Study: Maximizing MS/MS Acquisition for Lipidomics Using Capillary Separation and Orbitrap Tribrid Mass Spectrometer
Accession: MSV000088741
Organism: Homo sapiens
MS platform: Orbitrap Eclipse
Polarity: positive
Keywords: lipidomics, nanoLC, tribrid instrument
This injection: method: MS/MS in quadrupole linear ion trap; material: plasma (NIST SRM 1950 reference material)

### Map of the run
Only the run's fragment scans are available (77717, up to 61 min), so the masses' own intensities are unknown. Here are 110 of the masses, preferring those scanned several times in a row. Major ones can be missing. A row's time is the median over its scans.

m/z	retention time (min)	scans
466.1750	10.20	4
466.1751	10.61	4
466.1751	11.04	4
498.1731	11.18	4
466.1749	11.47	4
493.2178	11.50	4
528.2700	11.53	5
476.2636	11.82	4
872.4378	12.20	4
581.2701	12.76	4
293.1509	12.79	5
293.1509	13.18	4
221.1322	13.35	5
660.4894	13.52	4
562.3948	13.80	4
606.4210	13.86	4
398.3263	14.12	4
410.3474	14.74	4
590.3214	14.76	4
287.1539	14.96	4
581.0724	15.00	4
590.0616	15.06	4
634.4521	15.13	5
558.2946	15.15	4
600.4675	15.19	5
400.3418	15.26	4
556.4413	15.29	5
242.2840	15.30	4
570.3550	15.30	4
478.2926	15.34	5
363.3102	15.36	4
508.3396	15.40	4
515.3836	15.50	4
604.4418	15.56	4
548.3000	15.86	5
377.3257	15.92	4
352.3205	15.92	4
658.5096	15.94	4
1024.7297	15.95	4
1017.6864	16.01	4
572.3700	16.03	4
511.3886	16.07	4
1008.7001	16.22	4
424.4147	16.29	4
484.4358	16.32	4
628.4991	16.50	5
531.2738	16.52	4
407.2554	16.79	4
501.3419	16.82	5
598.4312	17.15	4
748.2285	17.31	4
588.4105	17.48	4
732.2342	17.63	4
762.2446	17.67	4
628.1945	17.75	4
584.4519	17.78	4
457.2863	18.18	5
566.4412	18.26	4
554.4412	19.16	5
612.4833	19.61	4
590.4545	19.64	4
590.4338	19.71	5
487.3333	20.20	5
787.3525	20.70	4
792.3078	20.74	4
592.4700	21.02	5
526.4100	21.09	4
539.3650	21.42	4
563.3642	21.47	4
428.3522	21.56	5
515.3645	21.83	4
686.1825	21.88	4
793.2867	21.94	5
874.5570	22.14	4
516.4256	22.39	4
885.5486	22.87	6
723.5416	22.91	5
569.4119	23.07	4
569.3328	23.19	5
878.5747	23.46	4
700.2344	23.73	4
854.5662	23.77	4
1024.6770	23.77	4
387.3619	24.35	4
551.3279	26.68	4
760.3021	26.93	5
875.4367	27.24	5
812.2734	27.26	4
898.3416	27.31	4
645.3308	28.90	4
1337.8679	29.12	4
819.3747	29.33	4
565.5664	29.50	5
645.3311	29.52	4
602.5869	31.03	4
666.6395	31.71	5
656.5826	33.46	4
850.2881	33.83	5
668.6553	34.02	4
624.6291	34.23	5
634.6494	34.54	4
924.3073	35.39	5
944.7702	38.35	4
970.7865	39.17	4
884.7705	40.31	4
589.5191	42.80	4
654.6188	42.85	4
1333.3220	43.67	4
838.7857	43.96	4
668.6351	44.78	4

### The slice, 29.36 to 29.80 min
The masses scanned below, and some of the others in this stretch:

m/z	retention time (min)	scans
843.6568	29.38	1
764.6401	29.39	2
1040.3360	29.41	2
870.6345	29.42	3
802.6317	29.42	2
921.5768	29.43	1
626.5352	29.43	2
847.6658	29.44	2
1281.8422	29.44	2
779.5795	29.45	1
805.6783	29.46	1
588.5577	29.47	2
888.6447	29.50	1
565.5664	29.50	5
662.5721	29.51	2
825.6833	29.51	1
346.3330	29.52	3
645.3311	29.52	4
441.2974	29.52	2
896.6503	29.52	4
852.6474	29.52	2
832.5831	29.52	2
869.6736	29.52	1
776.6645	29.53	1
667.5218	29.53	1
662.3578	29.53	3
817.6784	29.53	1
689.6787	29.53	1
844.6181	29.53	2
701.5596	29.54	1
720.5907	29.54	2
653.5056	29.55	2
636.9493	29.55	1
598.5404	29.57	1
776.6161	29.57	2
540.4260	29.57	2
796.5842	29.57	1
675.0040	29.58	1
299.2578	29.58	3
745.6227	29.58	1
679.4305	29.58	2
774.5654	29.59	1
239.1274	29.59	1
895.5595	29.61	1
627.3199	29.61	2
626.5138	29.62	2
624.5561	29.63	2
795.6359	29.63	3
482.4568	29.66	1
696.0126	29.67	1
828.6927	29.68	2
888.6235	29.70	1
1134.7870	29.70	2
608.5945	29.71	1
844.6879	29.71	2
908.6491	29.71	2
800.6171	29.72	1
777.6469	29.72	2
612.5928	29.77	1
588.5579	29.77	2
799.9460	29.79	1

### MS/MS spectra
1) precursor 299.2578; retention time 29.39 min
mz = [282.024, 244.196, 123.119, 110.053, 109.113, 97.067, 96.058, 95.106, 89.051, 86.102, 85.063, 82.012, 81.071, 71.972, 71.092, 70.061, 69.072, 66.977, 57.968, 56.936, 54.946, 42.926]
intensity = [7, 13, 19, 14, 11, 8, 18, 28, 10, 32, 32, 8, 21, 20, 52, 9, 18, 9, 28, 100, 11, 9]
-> The ion is C18H35O3+. A better scan would help confirm this. Some main peaks are unassigned, so the spectrum may be mixed.

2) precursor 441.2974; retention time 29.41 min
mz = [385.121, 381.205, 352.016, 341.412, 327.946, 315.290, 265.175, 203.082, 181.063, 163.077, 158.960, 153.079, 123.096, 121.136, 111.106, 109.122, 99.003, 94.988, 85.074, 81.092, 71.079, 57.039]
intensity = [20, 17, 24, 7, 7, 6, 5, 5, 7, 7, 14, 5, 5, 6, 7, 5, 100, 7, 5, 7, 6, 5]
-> Ion formula probably C26H42NaO4+. Another ion of the same compound would help confirm this. Some main peaks are unassigned, so the spectrum may be mixed.

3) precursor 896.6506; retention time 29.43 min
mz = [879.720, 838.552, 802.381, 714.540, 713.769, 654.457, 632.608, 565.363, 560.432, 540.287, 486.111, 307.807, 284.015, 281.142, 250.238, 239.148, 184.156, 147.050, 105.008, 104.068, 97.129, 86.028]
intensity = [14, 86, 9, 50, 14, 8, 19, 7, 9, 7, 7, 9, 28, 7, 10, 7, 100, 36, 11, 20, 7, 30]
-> Ion formula probably C52H92NNaO7P+. A better scan would help confirm this. Some main peaks are unassigned, so the spectrum may be mixed.

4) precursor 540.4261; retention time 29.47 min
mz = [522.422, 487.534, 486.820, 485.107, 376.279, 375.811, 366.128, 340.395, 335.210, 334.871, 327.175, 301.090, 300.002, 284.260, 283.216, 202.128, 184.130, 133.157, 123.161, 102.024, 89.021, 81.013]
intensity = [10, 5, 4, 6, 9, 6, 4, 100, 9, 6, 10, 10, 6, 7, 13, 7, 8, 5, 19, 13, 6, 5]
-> Ion formula probably C31H58NO6+.

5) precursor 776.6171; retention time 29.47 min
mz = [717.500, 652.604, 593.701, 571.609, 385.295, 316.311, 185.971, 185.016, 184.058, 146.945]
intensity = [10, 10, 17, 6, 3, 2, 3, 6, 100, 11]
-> Ion formula probably C43H87NO8P+. A better scan would help confirm this.

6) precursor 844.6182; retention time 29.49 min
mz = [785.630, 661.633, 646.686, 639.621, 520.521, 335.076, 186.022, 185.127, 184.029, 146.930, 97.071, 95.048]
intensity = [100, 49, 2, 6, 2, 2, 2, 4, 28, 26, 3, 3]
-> Ion formula probably C48H88NNaO7P+. A better scan would help confirm this.

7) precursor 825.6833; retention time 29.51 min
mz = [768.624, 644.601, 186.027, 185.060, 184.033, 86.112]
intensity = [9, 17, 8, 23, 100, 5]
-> The ion is C48H94N2O6P+. A better scan would help confirm this. Some main peaks are unassigned, so the spectrum may be mixed.

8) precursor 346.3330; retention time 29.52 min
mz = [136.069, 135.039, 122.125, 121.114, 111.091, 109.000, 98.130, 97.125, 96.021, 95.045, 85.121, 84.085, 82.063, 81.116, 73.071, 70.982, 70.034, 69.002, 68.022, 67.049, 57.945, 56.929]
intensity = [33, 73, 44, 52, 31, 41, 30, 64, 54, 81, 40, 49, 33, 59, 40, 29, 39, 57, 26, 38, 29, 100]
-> Unknown.

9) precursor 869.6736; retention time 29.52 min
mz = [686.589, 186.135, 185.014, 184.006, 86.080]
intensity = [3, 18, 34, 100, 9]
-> Ion formula probably C49H94N2O8P+. Another ion of the same compound would help confirm this.

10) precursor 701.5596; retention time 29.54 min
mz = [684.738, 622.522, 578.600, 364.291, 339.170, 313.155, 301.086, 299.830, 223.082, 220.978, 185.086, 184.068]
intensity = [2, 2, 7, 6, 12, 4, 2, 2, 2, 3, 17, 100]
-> Ion formula probably C39H78N2O6P+.

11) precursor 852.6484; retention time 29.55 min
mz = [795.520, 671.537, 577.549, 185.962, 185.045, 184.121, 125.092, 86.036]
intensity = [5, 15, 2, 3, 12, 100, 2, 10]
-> Ion formula probably C49H91NO8P+. A better scan would help confirm this. Some main peaks are unassigned, so the spectrum may be mixed.

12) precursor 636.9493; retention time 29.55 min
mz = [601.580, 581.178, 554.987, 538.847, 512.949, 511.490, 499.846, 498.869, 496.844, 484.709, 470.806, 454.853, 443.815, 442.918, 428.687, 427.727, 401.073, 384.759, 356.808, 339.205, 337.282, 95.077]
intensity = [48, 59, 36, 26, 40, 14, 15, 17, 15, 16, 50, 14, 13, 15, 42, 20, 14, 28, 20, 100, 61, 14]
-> Likely inorganic or metal-containing ion.

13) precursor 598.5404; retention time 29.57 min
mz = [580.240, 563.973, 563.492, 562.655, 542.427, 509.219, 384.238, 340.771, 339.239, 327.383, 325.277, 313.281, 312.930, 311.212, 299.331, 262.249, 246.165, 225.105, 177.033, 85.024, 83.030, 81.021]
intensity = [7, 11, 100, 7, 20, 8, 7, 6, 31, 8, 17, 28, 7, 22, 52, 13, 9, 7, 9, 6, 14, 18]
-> Ion formula probably C36H72NO5+.

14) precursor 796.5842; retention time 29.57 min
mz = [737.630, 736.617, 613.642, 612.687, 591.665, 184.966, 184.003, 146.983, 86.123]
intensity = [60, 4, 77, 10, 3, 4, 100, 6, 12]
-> The ion is C45H83NO8P+. A better scan would help confirm this.

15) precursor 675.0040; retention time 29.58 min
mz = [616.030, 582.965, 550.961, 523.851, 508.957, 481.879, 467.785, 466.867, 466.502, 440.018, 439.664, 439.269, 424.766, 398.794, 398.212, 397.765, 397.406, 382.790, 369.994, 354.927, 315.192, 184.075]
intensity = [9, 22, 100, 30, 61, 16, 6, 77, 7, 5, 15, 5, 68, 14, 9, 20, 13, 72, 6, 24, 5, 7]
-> Likely inorganic or metal-containing ion.

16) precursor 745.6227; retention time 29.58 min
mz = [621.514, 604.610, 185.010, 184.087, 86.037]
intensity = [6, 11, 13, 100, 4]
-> Likely the lipid PE-Cer 40:1;O2 (C42H85N2O6P, [M+H]+).
Peak formulas, by exact mass: 185.010 C6H6N2O3P+; 184.087 C13H12O+•

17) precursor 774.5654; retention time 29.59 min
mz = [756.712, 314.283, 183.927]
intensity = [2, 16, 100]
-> Ion formula probably C42H81NO9P+. Some main peaks are unassigned, so the spectrum may be mixed.

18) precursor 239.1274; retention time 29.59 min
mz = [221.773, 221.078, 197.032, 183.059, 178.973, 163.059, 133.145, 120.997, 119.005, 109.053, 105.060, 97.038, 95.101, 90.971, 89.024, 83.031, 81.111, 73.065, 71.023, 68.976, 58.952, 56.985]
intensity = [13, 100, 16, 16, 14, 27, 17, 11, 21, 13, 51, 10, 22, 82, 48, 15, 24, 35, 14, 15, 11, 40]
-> No annotation.

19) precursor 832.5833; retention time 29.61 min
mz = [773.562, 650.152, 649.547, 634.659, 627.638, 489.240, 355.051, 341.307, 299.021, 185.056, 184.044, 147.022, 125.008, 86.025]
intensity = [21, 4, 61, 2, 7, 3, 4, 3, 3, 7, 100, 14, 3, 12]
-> Ion formula probably C48H83NO8P+. A better scan would help confirm this.

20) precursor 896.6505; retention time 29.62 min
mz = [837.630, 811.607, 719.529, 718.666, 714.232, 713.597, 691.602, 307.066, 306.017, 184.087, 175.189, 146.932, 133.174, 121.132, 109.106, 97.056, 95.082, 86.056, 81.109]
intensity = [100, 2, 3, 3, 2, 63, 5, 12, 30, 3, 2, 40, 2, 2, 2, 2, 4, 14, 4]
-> Ion formula probably C52H92NNaO7P+. A better scan would help confirm this.

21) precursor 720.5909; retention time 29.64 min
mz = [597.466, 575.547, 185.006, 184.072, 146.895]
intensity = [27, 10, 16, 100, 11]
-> [M+H]+ of PC O-32:0, C40H82NO7P (rule-based lipid annotation).
Peak formulas, by exact mass: 184.072 C5H15NO4P+

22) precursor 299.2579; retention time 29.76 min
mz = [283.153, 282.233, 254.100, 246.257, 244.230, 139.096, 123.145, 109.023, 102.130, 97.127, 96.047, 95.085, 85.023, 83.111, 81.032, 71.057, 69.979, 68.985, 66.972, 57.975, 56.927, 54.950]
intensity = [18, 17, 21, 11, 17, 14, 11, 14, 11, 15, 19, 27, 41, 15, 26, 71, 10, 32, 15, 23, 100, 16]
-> Ion formula probably C18H35O3+. Some main peaks are unassigned, so the spectrum may be mixed.

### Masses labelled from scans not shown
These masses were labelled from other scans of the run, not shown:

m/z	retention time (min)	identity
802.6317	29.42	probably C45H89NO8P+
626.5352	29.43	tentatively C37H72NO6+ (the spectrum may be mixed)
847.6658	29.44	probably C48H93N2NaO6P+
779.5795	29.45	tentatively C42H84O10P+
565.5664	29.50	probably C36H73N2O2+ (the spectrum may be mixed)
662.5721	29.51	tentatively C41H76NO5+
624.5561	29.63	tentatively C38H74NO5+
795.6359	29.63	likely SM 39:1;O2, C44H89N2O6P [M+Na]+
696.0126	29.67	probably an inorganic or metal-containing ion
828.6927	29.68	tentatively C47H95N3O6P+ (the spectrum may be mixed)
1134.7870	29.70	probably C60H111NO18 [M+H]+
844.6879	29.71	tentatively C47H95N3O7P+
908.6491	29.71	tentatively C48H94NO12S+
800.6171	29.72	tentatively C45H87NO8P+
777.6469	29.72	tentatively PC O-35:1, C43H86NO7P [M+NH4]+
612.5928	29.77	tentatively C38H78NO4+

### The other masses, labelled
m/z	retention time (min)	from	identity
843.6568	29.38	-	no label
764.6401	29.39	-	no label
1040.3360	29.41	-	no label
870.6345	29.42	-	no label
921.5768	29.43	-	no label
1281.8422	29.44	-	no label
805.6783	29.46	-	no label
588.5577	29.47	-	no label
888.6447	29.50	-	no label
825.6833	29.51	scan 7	probably C48H94N2O6P+ (the spectrum may be mixed)
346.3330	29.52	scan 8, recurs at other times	no label (perhaps background, or a peak's tail)
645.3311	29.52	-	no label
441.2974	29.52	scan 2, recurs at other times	tentatively C26H42NaO4+ (the spectrum may be mixed) (perhaps background, or a peak's tail)
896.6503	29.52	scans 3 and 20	tentatively C52H92NNaO7P+ (the spectrum may be mixed)
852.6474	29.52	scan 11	tentatively C49H91NO8P+ (the spectrum may be mixed)
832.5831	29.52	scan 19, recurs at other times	tentatively C48H83NO8P+ (perhaps background, or a peak's tail)
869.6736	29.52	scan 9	tentatively C49H94N2O8P+
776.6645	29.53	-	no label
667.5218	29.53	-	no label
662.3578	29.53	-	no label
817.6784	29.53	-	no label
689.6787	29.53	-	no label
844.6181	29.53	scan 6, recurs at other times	tentatively C48H88NNaO7P+ (perhaps background, or a peak's tail)
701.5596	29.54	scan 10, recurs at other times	tentatively C39H78N2O6P+ (perhaps background, or a peak's tail)
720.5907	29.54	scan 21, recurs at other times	PC O-32:0, C40H82NO7P [M+H]+ (perhaps background, or a peak's tail)
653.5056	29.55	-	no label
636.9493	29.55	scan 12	probably an inorganic or metal-containing ion
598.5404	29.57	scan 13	tentatively C36H72NO5+
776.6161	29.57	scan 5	tentatively C43H87NO8P+
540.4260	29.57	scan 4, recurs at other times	tentatively C31H58NO6+ (perhaps background, or a peak's tail)
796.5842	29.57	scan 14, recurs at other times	probably C45H83NO8P+ (perhaps background, or a peak's tail)
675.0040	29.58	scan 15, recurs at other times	probably an inorganic or metal-containing ion (perhaps background, or a peak's tail)
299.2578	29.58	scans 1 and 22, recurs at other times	probably C18H35O3+ (the spectrum may be mixed) (perhaps background, or a peak's tail)
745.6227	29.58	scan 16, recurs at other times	likely PE-Cer 40:1;O2, C42H85N2O6P [M+H]+ (perhaps background, or a peak's tail)
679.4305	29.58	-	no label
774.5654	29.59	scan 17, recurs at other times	tentatively C42H81NO9P+ (the spectrum may be mixed) (perhaps background, or a peak's tail)
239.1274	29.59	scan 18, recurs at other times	no label (perhaps background, or a peak's tail)
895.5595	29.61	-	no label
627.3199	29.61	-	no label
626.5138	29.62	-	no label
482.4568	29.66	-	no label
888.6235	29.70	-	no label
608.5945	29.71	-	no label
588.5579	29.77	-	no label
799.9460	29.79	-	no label